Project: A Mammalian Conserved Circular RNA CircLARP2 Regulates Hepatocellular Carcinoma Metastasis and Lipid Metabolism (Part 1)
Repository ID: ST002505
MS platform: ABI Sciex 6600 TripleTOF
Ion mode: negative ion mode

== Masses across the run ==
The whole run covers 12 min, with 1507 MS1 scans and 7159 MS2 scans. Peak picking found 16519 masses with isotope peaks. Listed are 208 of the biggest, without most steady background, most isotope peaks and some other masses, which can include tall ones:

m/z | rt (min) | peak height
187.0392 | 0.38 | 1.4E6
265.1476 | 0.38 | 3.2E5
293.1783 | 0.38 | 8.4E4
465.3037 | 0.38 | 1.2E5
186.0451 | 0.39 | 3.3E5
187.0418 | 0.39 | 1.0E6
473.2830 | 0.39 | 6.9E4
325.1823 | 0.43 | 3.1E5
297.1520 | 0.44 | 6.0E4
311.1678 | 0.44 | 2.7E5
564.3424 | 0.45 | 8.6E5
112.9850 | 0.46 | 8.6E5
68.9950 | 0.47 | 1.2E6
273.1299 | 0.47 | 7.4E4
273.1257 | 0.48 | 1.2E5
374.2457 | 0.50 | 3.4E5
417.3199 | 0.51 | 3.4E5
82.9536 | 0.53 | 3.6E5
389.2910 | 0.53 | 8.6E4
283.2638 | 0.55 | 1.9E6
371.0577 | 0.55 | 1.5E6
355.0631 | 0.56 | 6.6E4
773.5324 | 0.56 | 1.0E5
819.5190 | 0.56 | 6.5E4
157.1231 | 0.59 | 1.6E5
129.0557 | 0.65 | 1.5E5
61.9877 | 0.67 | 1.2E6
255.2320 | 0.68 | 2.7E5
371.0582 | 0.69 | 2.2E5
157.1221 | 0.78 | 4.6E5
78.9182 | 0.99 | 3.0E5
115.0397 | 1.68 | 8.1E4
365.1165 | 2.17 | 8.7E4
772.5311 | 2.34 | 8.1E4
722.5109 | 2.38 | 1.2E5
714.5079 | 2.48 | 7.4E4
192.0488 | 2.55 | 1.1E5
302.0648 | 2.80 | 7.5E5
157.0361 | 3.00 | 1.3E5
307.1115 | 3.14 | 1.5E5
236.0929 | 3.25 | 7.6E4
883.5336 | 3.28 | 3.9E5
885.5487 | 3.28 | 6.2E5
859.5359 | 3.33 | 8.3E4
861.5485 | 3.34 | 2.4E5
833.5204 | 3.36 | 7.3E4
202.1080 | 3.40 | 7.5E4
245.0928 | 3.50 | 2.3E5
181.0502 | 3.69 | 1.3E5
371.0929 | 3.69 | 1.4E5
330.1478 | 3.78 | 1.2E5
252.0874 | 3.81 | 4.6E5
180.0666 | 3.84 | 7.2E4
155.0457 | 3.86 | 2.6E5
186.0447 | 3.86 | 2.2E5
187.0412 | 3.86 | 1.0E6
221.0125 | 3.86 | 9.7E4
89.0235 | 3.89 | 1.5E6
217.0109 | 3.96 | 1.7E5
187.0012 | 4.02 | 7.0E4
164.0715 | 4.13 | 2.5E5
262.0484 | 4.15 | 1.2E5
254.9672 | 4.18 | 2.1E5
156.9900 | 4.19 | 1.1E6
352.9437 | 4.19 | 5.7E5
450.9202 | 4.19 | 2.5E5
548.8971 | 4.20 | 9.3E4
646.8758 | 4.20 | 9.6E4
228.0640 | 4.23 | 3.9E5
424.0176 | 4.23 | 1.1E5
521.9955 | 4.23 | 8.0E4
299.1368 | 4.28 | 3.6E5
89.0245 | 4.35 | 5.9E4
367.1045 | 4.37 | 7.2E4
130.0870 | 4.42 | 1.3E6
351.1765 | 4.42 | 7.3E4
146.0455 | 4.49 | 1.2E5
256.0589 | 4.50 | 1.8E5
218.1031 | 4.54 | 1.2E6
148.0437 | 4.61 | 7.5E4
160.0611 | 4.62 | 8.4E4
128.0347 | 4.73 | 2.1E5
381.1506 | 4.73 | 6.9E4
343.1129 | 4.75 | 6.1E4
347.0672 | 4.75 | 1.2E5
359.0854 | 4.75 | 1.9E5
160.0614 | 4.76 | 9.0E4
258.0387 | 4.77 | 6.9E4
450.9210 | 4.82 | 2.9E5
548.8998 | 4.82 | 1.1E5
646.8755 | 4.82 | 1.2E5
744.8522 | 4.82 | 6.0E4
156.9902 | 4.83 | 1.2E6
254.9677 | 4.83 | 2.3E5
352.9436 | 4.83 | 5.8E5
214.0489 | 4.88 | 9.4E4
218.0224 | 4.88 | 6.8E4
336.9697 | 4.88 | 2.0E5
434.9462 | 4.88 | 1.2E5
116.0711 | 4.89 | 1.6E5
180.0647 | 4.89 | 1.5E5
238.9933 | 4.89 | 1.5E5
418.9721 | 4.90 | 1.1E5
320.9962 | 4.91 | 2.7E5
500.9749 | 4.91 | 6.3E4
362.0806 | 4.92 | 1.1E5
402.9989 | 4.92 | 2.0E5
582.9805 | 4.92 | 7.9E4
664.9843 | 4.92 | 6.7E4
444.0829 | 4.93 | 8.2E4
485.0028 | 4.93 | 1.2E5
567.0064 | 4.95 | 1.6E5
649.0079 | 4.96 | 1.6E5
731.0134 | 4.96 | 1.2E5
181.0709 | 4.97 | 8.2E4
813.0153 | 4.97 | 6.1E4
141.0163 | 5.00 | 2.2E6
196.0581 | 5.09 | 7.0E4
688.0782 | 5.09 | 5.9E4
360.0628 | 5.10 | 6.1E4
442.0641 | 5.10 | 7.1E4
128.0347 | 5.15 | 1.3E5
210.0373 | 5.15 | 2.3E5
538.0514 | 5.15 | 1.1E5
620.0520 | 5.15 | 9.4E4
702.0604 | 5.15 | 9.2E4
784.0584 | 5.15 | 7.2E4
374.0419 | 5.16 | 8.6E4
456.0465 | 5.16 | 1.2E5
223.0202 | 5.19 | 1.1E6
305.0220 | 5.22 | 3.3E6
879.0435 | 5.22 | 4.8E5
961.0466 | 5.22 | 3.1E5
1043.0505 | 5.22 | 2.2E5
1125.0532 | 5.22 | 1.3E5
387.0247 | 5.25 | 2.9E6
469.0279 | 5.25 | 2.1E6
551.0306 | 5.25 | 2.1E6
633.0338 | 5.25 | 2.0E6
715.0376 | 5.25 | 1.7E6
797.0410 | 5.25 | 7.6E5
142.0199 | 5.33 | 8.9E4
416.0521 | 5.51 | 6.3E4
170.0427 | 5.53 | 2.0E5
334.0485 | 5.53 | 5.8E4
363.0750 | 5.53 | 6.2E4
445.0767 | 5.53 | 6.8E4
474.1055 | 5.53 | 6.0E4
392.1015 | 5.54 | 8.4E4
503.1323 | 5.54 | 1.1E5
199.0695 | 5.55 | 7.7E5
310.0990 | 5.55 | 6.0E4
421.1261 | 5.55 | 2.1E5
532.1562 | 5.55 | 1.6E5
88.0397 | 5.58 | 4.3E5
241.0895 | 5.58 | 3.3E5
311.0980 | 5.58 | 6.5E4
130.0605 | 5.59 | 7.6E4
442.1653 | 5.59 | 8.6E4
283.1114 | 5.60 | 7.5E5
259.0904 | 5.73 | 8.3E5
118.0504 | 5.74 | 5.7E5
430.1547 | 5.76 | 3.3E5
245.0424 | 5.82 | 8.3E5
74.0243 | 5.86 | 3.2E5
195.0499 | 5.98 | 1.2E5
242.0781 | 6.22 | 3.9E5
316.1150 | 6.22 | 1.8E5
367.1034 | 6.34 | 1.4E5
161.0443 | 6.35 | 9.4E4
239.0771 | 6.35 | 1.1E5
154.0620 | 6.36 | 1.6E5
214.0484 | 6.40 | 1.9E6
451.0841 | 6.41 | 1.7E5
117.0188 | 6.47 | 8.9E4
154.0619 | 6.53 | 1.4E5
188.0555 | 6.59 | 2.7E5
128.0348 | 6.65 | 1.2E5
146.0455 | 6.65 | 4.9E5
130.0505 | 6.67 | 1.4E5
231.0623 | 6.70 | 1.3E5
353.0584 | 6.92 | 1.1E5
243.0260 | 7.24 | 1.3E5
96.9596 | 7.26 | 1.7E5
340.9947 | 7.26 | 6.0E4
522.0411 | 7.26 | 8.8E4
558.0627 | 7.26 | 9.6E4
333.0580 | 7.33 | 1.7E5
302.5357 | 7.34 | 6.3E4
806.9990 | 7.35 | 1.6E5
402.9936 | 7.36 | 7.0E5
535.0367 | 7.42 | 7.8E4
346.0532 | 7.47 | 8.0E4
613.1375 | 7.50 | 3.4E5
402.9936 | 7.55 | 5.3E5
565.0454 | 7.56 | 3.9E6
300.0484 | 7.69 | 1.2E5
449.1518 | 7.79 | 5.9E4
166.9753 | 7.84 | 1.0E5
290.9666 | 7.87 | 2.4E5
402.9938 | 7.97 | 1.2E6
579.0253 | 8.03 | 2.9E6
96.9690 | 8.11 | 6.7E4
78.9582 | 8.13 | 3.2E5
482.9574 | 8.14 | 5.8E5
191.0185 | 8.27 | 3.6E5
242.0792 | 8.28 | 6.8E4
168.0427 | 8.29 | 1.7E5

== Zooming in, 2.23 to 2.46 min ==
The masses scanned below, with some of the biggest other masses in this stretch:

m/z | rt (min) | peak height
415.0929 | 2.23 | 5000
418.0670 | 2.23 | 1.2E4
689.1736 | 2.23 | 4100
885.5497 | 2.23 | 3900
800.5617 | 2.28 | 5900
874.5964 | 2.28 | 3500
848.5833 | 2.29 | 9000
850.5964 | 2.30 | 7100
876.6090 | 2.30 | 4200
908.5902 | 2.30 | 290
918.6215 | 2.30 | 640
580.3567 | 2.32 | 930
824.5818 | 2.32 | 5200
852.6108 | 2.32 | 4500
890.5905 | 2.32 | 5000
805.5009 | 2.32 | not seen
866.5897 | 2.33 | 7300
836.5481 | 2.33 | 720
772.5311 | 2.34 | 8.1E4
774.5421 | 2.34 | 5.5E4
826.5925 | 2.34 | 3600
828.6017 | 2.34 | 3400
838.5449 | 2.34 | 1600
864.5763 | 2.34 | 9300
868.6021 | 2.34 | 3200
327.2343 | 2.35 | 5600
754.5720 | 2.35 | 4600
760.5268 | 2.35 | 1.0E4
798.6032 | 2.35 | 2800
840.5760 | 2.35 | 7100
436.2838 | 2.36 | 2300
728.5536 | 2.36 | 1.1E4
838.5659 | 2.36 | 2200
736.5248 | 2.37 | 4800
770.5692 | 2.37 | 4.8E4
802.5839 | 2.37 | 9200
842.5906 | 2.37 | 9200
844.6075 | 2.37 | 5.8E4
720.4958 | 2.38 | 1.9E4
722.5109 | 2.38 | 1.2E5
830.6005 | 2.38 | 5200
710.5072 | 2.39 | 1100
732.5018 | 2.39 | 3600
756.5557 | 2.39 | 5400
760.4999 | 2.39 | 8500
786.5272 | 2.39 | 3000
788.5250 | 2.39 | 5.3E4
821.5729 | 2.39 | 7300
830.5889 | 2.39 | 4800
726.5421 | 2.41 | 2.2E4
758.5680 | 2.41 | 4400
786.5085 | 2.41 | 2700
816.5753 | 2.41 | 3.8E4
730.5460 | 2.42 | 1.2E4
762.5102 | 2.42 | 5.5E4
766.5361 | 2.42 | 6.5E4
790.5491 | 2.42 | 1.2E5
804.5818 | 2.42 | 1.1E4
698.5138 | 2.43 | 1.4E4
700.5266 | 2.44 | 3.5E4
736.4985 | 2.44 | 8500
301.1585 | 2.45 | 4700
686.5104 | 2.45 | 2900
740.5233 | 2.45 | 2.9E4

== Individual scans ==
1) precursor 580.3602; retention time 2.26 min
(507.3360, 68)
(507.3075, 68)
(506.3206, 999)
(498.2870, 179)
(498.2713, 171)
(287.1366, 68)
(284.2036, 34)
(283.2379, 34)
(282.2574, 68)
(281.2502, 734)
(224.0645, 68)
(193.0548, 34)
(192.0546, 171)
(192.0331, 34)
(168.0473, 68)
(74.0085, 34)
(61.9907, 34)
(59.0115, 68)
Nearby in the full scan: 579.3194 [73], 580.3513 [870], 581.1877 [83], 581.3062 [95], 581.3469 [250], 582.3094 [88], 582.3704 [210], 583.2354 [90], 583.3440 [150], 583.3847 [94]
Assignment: A weak lead: LPC 18:1, C26H52NO7P, [M+CH3COO]-.
Annotated peaks: 506.3206: C25H49NO7P- loss of C3H6O2 | 507.3075: C25H48O8P- loss of C3H7NO

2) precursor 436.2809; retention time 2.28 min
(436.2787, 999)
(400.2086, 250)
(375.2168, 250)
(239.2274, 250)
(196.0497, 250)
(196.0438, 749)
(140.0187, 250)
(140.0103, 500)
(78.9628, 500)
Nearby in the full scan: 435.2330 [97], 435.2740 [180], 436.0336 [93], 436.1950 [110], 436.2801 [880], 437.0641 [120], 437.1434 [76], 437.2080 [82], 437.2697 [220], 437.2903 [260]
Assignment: Ion formula C21H43NO6P-; adduct and structure open. A better scan would help confirm this.

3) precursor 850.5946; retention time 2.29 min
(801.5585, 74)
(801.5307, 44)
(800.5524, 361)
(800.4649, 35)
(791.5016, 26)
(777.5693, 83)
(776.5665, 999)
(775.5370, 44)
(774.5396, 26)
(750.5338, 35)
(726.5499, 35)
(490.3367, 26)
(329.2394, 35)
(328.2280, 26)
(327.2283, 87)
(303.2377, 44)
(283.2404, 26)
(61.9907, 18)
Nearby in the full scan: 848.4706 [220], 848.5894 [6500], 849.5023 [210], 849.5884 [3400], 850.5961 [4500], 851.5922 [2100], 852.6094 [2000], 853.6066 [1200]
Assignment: Tentative composition C48H85NO9P-.

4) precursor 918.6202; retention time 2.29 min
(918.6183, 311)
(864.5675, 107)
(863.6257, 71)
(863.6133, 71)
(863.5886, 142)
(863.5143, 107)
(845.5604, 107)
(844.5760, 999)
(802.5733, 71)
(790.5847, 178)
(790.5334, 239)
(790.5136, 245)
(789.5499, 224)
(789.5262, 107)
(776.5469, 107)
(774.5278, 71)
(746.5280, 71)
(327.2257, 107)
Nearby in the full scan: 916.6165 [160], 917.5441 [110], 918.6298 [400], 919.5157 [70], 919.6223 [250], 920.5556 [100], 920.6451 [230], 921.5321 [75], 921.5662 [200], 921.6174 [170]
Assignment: A weak lead: PS 46:6, C52H90NO10P, [M-H]-.
Annotated peaks: 746.5280: C40H77NO9P- | 774.5278: C41H77NO10P- | 790.5334: C45H77NO8P- | 844.5760: C49H83NO8P- loss of C3H6O2 | 845.5604: C49H82O9P- loss of C3H7NO | 863.6133: C50H88O9P- loss of C2HNO | 864.5675: C48H83NO10P- loss of C4H6 | 918.6183: precursor

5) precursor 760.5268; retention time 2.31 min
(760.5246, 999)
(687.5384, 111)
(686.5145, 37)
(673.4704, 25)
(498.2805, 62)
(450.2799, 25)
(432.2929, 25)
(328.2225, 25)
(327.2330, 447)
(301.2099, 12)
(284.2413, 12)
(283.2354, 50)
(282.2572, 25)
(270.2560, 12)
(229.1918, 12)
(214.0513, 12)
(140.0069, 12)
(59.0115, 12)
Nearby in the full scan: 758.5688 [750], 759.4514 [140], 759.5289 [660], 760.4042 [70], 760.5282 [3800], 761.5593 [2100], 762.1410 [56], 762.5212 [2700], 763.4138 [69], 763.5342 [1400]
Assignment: Tentative composition C44H75NO7P-.
Annotated peaks: 327.2330: C22H31O2- | 328.2225: C14H35NO5P- | 450.2799: C25H41NO4P- | 760.5246: precursor

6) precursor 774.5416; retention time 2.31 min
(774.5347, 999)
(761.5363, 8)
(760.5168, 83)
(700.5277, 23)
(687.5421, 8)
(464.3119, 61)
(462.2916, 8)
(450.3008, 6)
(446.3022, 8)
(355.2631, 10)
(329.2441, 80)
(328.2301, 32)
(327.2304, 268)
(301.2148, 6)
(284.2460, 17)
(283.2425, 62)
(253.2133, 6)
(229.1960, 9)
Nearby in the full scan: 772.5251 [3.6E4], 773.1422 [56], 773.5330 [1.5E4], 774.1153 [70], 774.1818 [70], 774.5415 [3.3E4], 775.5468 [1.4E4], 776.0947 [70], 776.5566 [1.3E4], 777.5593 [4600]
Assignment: A weak lead: PE O-40:7, C45H78NO7P, [M-H]-.
Annotated peaks: 283.2425: C21H31- | 774.5347: precursor

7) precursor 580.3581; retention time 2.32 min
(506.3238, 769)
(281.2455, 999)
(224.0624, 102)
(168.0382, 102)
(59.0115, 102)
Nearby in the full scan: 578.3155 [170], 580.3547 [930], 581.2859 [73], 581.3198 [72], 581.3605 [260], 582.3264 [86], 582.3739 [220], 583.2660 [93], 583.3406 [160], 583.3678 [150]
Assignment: Ion formula C28H55NO9P-; adduct and structure open.
Annotated peaks: 281.2455: C18H33O2- | 506.3238: C25H49NO7P- loss of C3H6O2

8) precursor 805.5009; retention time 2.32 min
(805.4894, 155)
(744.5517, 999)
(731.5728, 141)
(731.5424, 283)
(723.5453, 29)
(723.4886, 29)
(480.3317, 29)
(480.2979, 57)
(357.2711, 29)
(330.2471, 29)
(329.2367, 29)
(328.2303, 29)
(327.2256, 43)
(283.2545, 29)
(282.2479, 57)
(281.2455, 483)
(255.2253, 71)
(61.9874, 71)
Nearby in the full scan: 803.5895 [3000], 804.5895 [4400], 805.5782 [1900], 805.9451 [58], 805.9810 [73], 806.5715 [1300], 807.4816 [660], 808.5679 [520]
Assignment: Tentative composition C45H74O10P-. Some main peaks are unassigned, so the spectrum may be mixed.

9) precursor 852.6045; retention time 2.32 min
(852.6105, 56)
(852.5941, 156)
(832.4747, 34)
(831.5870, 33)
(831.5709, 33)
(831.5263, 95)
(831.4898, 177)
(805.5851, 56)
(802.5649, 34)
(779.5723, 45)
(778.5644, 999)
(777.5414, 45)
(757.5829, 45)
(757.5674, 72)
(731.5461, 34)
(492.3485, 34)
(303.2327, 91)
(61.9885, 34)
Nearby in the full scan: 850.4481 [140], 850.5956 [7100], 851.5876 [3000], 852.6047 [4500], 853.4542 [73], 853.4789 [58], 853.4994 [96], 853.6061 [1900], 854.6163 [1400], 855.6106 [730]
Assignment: Tentative composition C48H85NO9P-. What was isolated is the M+2 isotope of that ion.

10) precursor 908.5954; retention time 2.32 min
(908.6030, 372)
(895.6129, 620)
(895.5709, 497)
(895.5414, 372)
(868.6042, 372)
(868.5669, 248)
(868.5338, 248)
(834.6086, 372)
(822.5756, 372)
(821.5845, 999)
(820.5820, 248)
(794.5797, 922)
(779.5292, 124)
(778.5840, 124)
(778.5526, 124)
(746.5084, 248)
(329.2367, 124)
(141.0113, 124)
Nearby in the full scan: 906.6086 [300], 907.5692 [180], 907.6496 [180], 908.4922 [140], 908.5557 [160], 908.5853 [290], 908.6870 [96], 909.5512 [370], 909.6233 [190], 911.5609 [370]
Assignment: No annotation.

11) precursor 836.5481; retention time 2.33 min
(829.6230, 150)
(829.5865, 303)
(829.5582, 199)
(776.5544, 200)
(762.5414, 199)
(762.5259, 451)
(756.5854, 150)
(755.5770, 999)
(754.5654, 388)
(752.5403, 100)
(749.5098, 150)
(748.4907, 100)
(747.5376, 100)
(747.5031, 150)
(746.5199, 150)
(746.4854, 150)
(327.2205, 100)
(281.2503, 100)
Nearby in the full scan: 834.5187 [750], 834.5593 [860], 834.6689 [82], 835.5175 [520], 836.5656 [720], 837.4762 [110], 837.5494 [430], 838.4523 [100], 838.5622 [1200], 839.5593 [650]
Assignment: Tentative composition C44H80NNaO10P-. Another ion of the same compound would help confirm this.

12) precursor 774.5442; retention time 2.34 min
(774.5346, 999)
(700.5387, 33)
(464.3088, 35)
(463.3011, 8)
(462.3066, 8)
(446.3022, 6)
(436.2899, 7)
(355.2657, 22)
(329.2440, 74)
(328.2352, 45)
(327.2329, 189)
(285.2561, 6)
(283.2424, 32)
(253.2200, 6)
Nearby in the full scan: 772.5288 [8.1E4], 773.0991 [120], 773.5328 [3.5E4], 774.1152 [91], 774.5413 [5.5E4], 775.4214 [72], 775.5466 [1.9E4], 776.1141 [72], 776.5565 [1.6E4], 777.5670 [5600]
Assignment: Ion formula C45H77NO7P-; adduct and structure open. Class: Glycerophospholipids.
Annotated peaks: 283.2424: C21H31- | 327.2329: C22H31O2- | 355.2657: C24H35O2- | 464.3088: C23H47NO6P- | 700.5387: C43H75NO4P- loss of C2H2O3 | 774.5346: precursor

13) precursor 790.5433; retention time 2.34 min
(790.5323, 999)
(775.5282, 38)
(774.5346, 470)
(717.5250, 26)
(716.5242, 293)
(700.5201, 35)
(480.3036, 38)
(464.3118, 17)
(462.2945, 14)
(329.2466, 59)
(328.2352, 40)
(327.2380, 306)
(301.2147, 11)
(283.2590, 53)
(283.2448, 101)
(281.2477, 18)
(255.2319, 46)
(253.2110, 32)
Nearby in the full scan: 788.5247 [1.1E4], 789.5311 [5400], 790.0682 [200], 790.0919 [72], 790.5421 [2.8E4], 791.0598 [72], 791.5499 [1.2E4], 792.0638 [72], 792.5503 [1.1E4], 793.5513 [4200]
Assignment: Tentative composition C45H77NO8P-. The call may need more than this one scan.

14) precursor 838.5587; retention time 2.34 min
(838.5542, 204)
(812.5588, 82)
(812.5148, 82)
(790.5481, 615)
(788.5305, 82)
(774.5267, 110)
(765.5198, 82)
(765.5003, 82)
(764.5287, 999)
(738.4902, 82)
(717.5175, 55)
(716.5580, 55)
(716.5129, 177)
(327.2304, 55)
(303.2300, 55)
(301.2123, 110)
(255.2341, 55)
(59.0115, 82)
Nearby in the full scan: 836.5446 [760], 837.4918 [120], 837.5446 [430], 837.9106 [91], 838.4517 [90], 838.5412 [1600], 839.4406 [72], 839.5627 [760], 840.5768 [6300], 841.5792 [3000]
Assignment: Tentative composition C44H82NNaO10P-. Another ion of the same compound would help confirm this.

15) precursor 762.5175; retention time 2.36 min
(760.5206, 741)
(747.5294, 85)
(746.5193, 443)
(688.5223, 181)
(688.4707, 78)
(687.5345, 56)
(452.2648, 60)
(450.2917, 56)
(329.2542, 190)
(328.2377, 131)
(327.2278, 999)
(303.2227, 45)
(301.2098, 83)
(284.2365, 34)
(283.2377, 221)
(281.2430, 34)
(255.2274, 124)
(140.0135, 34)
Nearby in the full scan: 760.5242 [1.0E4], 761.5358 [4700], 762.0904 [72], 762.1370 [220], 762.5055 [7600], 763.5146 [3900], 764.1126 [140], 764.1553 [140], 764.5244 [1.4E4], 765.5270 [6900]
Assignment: Tentative composition C41H78ClNO7P-. Another ion of the same compound would help confirm this.

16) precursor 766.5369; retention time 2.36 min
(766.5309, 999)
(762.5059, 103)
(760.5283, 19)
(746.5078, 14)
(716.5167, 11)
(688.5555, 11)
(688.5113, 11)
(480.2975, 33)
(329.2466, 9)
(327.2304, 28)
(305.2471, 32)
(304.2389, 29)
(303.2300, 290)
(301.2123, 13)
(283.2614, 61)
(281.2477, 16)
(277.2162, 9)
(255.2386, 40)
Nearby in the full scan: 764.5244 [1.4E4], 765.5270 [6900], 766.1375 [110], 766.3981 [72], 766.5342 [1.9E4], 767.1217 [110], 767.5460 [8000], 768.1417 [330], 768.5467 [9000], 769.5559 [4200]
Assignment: Likely the lipid PE 38:4 (C43H78NO8P, [M-H]-).
Annotated peaks: 281.2477: C18H33O2- | 283.2614: C18H35O2- | 303.2300: C20H31O2- | 305.2471: C20H33O2- | 766.5309: precursor

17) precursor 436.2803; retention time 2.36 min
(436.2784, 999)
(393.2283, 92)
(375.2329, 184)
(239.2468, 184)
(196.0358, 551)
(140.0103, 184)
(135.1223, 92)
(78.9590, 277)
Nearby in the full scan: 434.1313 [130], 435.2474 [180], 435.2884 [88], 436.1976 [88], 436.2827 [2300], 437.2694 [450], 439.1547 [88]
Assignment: Likely formula C21H44NO6P ([M-H]-, ion C21H43NO6P-). Class: Glycerophospholipids.
Annotated peaks: 78.9590: O3P- | 140.0103: C2H7NO4P- | 196.0358: C5H11NO5P- | 436.2784: precursor

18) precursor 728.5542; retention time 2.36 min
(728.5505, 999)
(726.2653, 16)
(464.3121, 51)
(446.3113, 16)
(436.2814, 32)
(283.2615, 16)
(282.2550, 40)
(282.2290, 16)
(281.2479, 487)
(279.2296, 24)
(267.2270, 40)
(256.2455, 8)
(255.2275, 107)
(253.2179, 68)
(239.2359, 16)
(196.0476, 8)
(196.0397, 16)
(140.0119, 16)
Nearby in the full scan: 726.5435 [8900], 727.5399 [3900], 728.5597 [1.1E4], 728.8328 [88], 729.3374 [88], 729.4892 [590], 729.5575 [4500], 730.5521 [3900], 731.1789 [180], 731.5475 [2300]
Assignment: Ion formula C41H79NO7P-; adduct and structure open.
Annotated peaks: 253.2179: C16H29O2- | 279.2296: C18H31O2- | 281.2479: C18H33O2- | 436.2814: C21H43NO6P- | 464.3121: C23H47NO6P- | 728.5505: precursor

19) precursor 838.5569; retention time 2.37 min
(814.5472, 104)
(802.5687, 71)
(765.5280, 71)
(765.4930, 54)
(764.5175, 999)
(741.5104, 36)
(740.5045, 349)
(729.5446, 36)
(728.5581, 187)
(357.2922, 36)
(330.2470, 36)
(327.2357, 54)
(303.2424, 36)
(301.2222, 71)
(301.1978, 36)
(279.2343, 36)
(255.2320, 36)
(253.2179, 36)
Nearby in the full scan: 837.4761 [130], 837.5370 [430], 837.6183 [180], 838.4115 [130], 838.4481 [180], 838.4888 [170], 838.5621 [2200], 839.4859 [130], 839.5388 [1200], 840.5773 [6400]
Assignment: Ion formula C44H82NNaO10P-; adduct and structure open. Another ion of the same compound would help confirm this.

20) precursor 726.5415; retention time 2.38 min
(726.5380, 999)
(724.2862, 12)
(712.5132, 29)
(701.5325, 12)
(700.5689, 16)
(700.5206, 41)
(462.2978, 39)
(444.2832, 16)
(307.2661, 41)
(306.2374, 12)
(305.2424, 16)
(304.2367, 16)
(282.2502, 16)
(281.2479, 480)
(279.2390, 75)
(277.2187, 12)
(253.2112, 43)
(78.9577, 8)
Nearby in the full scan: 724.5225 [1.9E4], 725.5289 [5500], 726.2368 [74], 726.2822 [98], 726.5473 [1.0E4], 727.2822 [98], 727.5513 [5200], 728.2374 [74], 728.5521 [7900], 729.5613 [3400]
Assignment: Lipid PE O-36:3 (C41H78NO7P, [M-H]-); chains and positions are not fixed.
Annotated peaks: 281.2479: C18H33O2- | 462.2978: C23H45NO6P- | 700.5206: C39H75NO7P- loss of C2H2 | 726.5380: precursor

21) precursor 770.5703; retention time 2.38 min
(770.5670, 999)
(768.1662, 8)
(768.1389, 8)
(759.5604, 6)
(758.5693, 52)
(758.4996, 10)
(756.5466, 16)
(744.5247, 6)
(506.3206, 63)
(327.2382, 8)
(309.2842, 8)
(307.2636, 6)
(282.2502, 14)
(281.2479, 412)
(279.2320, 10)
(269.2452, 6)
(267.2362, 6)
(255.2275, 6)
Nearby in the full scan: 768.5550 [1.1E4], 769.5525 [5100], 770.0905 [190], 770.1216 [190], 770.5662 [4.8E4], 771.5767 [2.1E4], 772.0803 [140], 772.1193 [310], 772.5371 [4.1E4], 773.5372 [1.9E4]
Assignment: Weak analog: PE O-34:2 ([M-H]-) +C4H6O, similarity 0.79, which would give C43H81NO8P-.

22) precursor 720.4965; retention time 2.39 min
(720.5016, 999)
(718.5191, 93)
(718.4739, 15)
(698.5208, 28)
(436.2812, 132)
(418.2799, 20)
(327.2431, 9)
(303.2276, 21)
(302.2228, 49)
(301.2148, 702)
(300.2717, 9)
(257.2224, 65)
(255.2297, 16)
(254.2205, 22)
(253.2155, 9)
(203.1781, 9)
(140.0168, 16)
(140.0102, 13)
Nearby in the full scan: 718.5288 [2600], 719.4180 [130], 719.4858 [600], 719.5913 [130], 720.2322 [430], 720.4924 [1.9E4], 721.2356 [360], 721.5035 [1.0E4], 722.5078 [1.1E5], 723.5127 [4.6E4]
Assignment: C41H72NO7P, seen as [M-H]-: PE O-36:6.
Annotated peaks: 301.2148: C20H29O2- | 436.2812: C21H43NO6P- | 720.5016: precursor

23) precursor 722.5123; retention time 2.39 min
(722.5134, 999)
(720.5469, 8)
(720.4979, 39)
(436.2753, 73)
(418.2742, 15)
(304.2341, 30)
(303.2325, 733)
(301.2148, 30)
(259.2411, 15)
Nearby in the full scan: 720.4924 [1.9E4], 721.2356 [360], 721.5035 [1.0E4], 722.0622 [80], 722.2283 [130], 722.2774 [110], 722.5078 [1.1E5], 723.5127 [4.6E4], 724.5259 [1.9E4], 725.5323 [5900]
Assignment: Likely formula C41H74NO7P ([M-H]-, ion C41H73NO7P-).
Annotated peaks: 301.2148: C20H29O2- | 303.2325: C20H31O2- | 722.5134: precursor

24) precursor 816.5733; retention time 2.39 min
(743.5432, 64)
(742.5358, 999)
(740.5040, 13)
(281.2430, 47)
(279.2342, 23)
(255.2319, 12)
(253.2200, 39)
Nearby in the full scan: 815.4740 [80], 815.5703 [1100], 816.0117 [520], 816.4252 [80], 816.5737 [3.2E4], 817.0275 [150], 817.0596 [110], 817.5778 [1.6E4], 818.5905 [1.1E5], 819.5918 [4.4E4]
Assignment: Ion formula C44H83NO10P-; adduct and structure open.
Annotated peaks: 742.5358: C41H77NO8P- loss of C3H6O2

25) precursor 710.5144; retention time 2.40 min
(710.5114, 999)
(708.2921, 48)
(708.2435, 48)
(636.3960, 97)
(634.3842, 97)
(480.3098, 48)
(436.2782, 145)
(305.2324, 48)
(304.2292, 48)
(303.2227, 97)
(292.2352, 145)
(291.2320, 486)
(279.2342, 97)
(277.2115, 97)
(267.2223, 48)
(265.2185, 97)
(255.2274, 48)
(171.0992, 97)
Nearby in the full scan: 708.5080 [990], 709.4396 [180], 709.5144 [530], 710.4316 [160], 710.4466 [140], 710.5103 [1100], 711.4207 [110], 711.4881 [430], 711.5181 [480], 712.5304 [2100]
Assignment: Tentative composition C40H73NO7P-.
Annotated peaks: 265.2185: C17H29O2- | 279.2342: C18H31O2- | 291.2320: C19H31O2- | 304.2292: C19H30NO2- | 436.2782: C21H43NO6P- | 480.3098: C23H47NO7P- | 710.5114: precursor

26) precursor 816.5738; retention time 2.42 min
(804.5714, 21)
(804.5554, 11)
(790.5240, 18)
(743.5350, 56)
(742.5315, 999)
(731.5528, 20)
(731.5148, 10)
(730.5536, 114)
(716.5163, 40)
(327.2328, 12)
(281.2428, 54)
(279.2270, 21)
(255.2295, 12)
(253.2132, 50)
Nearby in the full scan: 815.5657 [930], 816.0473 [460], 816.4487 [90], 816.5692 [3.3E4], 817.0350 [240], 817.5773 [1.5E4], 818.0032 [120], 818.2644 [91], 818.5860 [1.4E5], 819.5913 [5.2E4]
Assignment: Ion formula C44H83NO10P-; adduct and structure open. Class: Glycerophospholipids.
Annotated peaks: 742.5315: C41H77NO8P- loss of C3H6O2

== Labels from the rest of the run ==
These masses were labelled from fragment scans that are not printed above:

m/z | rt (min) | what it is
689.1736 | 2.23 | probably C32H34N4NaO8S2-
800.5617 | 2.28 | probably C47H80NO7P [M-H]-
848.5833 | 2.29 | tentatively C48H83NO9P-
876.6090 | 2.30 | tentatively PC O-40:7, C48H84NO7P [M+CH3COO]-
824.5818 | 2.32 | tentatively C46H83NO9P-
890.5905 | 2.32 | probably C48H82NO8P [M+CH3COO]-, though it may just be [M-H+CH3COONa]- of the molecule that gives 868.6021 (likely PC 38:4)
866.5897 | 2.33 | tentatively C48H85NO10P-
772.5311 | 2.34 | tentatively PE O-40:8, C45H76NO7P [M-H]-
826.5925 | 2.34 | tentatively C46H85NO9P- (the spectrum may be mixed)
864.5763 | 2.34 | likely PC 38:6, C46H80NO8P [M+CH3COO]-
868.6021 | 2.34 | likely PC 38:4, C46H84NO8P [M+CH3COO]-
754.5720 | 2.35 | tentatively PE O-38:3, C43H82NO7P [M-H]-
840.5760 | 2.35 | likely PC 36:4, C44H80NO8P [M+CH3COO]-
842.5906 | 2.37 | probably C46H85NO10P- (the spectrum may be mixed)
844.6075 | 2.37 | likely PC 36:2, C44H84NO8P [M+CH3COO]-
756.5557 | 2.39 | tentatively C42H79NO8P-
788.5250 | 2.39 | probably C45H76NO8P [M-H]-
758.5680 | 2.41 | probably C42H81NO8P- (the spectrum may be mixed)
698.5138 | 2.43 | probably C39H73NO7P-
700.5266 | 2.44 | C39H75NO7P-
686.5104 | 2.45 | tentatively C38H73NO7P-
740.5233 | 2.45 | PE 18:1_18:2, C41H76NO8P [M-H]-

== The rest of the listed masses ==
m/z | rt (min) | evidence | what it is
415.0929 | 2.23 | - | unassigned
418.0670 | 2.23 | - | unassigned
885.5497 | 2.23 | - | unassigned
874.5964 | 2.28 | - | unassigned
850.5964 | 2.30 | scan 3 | tentatively C48H85NO9P-
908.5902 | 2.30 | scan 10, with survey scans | probably an isotope peak of 906.5897
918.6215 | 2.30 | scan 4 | tentatively PS 46:6, C52H90NO10P [M-H]-
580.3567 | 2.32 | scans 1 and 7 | tentatively LPC 18:1, C26H52NO7P [M+CH3COO]-
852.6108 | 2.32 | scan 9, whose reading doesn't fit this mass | unassigned
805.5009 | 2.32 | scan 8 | tentatively C45H74O10P- (the spectrum may be mixed) (not in the survey scan, so doubtful)
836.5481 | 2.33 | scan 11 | tentatively C44H80NNaO10P-
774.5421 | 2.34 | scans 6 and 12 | tentatively PE O-40:7, C45H78NO7P [M-H]-
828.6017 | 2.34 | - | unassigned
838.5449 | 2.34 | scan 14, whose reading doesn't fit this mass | unassigned
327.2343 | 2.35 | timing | probably an in-source fragment of the molecule that gives 760.5268 (tentatively C44H75NO7P-)
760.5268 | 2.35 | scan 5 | tentatively C44H75NO7P-
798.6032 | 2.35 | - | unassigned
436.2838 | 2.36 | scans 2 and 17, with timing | C21H43NO6P-, probably an in-source fragment of the molecule that gives 720.4958 (putatively PE O-36:6)
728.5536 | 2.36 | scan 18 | C41H79NO7P-
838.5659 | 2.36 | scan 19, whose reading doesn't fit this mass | unassigned
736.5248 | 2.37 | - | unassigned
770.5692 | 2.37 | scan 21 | unassigned
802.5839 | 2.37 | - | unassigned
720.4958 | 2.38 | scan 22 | putatively PE O-36:6, C41H72NO7P [M-H]-
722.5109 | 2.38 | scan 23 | probably C41H74NO7P [M-H]-
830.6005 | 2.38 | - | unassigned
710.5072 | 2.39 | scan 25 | tentatively C40H73NO7P-
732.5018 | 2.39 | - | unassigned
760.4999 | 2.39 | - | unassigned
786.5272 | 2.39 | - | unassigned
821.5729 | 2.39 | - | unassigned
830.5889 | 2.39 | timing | probably [M+HCOO]- of the molecule that gives 844.6075 (likely PC 36:2)
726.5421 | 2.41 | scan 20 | PE O-36:3, C41H78NO7P [M-H]-
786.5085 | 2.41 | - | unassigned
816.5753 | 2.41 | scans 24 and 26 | C44H83NO10P-
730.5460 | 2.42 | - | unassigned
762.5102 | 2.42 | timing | probably [M+Na-2H]- of the molecule that gives 740.5233 (PE 18:1_18:2)
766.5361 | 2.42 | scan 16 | likely PE 38:4, C43H78NO8P [M-H]-
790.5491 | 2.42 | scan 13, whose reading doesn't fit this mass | unassigned
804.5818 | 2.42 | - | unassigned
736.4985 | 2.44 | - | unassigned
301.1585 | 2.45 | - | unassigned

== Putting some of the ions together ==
- At 2.37 min, 2 masses probably come from one molecule, likely PC 36:2 (C44H84NO8P): 844.6075 [M+CH3COO]- and 830.5889 [M+HCOO]-.
- At 2.38 min, 2 masses probably come from one molecule, putatively PE O-36:6 (C41H72NO7P): 720.4958 [M-H]- and 436.2838 fragment.
- At 2.45 min, 2 masses probably come from one molecule, PE 18:1_18:2 (C41H76NO8P): 740.5233 [M-H]- and 762.5102 [M+Na-2H]-.